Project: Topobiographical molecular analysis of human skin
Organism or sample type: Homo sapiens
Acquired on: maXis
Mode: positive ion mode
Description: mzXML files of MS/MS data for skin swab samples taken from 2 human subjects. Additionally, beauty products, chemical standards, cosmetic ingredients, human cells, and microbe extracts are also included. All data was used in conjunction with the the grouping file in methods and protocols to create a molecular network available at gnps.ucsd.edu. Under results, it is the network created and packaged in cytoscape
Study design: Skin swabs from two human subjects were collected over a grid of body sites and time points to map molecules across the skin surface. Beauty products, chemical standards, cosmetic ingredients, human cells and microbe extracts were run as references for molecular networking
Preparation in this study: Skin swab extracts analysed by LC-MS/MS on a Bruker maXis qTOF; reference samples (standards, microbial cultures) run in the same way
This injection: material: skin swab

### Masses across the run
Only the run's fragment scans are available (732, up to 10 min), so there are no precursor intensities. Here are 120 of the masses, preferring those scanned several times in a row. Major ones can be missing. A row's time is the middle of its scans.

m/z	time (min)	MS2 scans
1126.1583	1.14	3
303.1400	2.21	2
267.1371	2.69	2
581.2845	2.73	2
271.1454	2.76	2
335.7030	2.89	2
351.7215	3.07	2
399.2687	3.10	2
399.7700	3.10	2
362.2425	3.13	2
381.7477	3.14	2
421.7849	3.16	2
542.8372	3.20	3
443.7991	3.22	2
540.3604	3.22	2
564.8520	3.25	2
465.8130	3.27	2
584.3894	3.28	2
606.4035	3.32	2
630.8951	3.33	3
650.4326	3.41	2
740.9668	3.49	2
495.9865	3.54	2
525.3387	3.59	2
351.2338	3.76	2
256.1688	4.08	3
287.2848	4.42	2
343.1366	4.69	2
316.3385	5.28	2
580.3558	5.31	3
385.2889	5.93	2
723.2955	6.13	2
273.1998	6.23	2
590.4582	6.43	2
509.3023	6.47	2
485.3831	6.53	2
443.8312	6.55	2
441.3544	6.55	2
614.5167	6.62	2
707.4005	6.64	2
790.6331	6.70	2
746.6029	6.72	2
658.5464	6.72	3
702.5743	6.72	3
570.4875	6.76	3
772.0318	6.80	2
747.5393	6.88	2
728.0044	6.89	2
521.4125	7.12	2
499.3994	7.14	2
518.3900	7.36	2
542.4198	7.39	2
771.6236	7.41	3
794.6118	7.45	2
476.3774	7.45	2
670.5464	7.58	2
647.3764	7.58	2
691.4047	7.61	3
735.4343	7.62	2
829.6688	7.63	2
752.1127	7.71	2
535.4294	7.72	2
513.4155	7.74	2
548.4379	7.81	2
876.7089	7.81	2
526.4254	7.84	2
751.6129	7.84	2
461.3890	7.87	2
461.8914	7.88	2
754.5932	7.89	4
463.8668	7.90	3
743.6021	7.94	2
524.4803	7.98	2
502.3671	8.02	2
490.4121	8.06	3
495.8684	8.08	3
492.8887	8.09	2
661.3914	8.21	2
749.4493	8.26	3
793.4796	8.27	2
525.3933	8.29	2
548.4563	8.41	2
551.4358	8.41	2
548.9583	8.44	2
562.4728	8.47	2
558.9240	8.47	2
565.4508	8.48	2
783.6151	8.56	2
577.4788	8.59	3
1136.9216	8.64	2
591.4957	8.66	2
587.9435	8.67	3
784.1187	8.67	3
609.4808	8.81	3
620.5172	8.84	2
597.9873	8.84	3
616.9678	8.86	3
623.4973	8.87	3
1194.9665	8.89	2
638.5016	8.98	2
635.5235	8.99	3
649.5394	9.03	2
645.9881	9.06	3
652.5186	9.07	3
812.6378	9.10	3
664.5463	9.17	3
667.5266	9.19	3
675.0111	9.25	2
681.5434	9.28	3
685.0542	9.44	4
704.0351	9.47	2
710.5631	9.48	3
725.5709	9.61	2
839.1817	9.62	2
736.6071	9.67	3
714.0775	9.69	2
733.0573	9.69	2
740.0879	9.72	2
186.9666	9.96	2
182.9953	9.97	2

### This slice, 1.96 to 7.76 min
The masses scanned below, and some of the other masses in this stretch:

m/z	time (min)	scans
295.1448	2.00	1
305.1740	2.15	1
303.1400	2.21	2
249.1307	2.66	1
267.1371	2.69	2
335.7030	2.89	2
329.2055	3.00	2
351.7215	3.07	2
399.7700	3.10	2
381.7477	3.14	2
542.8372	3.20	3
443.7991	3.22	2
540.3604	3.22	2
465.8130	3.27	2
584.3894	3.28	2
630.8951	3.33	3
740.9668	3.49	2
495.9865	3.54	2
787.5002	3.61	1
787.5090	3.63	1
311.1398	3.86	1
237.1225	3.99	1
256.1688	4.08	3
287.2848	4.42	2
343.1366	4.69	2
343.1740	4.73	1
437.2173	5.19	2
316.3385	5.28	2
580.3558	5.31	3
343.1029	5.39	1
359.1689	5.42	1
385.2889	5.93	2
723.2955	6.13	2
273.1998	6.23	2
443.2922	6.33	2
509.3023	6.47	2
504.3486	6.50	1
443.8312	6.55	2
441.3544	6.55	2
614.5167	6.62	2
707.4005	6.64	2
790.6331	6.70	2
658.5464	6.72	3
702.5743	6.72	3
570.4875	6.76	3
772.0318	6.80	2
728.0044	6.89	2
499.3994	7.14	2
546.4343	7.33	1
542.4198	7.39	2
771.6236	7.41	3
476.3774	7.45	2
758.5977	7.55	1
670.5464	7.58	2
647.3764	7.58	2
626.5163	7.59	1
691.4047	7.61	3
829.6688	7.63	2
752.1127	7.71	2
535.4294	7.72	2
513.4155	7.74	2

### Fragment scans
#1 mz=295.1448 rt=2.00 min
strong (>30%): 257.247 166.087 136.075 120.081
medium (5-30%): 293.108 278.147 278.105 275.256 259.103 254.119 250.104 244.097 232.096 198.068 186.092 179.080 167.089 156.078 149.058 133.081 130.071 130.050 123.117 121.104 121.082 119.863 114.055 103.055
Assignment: Tentative composition C18H19N2O2+.
Candidates for C18H20N2O3 [M+H-H2O]+, with the chance of each: Phe-Phe, NC(Cc1ccccc1)C(=O)NC(Cc1ccccc1)C(=O)O, p=22%; something else, p=78%
Peaks: m/z 103.055 C8H7+ loss of C10H12N2O2; m/z 114.055 C5H8NO2+ loss of C13H11N; m/z 120.081 C8H10N+ loss of C10H9NO2; m/z 136.075 C8H10NO+ loss of C10H9NO; m/z 149.058 C9H9O2+ loss of C9H10N2; m/z 156.078 C11H10N+ loss of C7H9NO2; m/z 166.087 C9H12NO2+ loss of C9H7N; m/z 179.080 C9H11N2O2+ loss of C9H8; m/z 186.092 C12H12NO+ loss of C6H7NO

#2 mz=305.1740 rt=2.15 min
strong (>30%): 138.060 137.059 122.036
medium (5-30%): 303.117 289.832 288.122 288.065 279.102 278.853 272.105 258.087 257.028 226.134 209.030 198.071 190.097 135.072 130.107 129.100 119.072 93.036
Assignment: Tentative composition C18H25O4+.

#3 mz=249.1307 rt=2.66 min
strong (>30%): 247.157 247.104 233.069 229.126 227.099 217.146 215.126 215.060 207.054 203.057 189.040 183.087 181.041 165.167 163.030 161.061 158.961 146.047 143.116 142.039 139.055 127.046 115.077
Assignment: Tentative composition C11H21O6+. This scan alone may not settle the call.

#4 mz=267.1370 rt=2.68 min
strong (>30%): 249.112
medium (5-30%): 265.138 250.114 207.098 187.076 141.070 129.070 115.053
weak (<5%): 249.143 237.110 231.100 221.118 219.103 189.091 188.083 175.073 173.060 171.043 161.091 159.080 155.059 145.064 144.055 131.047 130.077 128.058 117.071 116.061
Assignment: Likely metal adduct ion.

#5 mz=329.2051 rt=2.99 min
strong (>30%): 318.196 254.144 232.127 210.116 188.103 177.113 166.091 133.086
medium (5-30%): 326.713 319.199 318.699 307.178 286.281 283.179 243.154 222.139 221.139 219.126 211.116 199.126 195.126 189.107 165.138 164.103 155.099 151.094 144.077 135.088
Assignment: Tentative composition C16H29N2O5+. This scan alone may not settle the call.

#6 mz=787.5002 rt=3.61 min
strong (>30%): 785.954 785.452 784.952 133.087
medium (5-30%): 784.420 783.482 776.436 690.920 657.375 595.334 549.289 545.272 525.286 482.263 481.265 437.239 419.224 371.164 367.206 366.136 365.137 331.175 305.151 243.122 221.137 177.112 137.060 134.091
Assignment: Tentative composition C36H76NaO16+. This ion alone may not settle the call.

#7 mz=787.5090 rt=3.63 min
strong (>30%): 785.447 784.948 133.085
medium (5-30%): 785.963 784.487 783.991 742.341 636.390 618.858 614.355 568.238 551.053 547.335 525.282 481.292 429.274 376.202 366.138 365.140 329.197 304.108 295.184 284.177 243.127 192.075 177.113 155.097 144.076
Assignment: Tentative composition C36H76NaO16+. This ion alone may not settle the call.

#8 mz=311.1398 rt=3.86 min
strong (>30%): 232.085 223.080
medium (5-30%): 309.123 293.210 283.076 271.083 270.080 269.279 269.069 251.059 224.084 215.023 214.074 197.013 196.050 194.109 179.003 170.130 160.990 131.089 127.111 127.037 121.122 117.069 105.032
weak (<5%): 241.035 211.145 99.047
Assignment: Tentative composition C18H19N2O3+.

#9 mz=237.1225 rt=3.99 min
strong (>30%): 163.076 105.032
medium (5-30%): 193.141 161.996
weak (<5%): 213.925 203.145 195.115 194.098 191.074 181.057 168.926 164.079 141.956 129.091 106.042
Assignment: Likely formula C12H16N2O3 ([M+H]+, ion C12H17N2O3+).
Peaks: m/z 105.032 C7H5O+ loss of C5H12N2O2; m/z 129.091 C7H13O2+ loss of C5H4N2O; m/z 163.076 C10H11O2+ loss of C2H6N2O

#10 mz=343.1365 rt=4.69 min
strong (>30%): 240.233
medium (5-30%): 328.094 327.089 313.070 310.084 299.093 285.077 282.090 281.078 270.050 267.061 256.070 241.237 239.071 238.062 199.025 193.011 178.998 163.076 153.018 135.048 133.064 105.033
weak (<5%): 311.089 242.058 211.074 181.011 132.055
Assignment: Likely metal adduct ion.

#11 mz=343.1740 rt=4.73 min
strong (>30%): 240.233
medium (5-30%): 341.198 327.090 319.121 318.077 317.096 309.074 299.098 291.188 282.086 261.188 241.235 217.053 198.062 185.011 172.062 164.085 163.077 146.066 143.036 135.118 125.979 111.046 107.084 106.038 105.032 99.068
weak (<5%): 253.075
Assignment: Tentative composition C17H27O7+. The call may need more than this one scan. Some main peaks are unassigned, so the spectrum may be mixed.

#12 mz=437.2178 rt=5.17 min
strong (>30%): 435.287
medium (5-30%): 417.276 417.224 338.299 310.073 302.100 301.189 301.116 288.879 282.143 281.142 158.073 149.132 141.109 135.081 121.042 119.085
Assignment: Tentative composition C27H30N2NaO2+. This ion alone may not settle the call.

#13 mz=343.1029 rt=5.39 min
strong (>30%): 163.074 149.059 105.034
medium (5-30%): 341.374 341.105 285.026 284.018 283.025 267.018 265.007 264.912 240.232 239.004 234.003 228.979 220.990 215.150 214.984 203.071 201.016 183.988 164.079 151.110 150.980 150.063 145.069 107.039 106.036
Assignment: Reads as calcium adduct ion (CaC18H23O2S+).

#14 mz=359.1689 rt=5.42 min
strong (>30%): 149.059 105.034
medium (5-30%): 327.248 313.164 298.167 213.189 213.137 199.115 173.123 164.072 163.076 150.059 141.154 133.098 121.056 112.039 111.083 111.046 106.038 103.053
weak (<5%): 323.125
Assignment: Tentative composition C17H27O8+. This ion alone may not settle the call.
Peaks: m/z 103.053 C8H7+; m/z 105.034 C7H5O+; m/z 149.059 C9H9O2+; m/z 163.076 C10H11O2+ loss of C7H16O6; m/z 313.164 C16H25O6+ loss of CH2O2

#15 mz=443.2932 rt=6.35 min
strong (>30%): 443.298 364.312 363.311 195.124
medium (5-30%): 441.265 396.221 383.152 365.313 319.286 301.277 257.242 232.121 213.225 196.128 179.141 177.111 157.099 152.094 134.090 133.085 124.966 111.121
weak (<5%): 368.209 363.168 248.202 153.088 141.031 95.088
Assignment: Tentative composition C22H44NaO7+. This ion alone may not settle the call.
Peaks: m/z 133.085 C6H13O3+; m/z 177.111 C8H17O4+; m/z 195.124 C8H19O5+; m/z 319.286 C18H39O4+ loss of C4H5NaO3; m/z 363.311 C20H43O5+ loss of C2HNaO2; m/z 443.298 C22H44NaO7+ (precursor)

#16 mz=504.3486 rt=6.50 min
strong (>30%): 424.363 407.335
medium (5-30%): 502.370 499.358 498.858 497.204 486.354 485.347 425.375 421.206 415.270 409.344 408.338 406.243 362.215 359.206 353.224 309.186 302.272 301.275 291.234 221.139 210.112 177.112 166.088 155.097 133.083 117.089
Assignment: Tentative composition C24H51NNaO8+. This ion alone may not settle the call.

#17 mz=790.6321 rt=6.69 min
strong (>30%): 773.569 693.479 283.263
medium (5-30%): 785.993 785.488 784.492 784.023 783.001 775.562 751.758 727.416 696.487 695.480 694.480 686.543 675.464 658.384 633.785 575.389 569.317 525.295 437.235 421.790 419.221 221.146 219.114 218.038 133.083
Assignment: Tentative composition C44H89NO8P+.

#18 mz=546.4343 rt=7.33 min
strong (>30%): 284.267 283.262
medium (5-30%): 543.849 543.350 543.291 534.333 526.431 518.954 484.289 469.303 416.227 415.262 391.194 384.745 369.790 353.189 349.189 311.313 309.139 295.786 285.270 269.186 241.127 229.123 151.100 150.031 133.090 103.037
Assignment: Tentative composition C30H60NO7+.
Peaks: m/z 103.037 C4H7O3+; m/z 229.123 C15H17O2+; m/z 241.127 C9H21O7+; m/z 269.186 C19H25O+; m/z 283.262 C18H35O2+

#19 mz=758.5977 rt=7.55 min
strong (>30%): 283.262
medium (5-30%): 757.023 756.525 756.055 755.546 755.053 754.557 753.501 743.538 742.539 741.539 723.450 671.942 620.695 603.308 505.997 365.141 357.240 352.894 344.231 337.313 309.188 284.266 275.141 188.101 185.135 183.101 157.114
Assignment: Tentative composition C43H85NO7P+. This scan alone may not settle the call.

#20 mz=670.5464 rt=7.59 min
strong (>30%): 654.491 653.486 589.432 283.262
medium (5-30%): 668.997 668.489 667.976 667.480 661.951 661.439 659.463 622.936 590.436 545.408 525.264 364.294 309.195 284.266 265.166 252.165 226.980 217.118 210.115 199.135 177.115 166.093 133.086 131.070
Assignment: Tentative composition C35H76NO10+. The call may need more than this one scan. Some main peaks are unassigned, so the spectrum may be mixed.

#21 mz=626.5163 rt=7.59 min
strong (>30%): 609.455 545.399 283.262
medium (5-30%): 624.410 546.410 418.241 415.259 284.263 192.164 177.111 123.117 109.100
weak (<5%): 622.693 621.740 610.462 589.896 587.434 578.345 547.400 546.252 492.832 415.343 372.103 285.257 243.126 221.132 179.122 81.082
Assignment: Tentative composition C33H72NO9+.

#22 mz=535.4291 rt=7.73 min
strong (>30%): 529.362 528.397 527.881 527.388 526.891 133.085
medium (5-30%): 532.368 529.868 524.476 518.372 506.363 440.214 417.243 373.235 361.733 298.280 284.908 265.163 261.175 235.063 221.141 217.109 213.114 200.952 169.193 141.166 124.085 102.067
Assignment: Tentative composition C28H59N2O7+. This ion alone may not settle the call.

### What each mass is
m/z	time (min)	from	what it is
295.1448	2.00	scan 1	tentatively C18H19N2O2+
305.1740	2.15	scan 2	tentatively C18H25O4+
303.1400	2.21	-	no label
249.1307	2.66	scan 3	tentatively C11H21O6+
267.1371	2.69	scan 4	probably a metal adduct ion
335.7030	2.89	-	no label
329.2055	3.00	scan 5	tentatively C16H29N2O5+
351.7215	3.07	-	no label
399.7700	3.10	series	probably an ethoxylated polymer, one of a series with steps of C2H4O
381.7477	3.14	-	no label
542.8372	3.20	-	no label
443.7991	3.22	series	probably an ethoxylated polymer, one of a series with steps of C2H4O
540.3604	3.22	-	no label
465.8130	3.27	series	probably an ethoxylated polymer, one of a series with steps of C2H4O
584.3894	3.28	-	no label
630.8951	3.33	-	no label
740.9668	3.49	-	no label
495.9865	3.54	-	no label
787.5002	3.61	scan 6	tentatively C36H76NaO16+
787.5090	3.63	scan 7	tentatively C36H76NaO16+
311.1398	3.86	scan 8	tentatively C18H19N2O3+
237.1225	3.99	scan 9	probably C12H16N2O3 [M+H]+
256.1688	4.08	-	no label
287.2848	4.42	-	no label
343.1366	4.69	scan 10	probably a metal adduct ion
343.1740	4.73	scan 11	tentatively C17H27O7+ (the spectrum may be mixed)
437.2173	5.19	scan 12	tentatively C27H30N2NaO2+
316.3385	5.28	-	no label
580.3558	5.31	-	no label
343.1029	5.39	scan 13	probably a calcium adduct ion
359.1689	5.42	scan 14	tentatively C17H27O8+
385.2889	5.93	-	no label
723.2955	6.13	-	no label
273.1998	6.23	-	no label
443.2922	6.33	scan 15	tentatively C22H44NaO7+
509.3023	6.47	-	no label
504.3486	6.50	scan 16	tentatively C24H51NNaO8+
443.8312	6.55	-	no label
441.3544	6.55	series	probably an ethoxylated polymer, one of a series with steps of C2H4O
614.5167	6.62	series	probably an ethoxylated polymer, one of a series with steps of C2H4O
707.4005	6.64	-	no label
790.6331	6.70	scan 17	tentatively C44H89NO8P+, in a PEG-type series, so probably a contaminant
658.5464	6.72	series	probably an ethoxylated polymer, one of a series with steps of C2H4O
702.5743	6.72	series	probably an ethoxylated polymer, one of a series with steps of C2H4O
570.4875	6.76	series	probably an ethoxylated polymer, one of a series with steps of C2H4O
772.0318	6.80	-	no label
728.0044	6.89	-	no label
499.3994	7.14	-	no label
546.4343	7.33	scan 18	tentatively C30H60NO7+
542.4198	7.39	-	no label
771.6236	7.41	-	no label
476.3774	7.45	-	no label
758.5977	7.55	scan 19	tentatively C43H85NO7P+
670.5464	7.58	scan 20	tentatively C35H76NO10+ (the spectrum may be mixed)
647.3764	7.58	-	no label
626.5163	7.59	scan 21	tentatively C33H72NO9+
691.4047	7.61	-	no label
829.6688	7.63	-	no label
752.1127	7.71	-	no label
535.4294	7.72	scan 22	tentatively C28H59N2O7+
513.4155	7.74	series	probably an ethoxylated polymer, one of a series with steps of C2H4O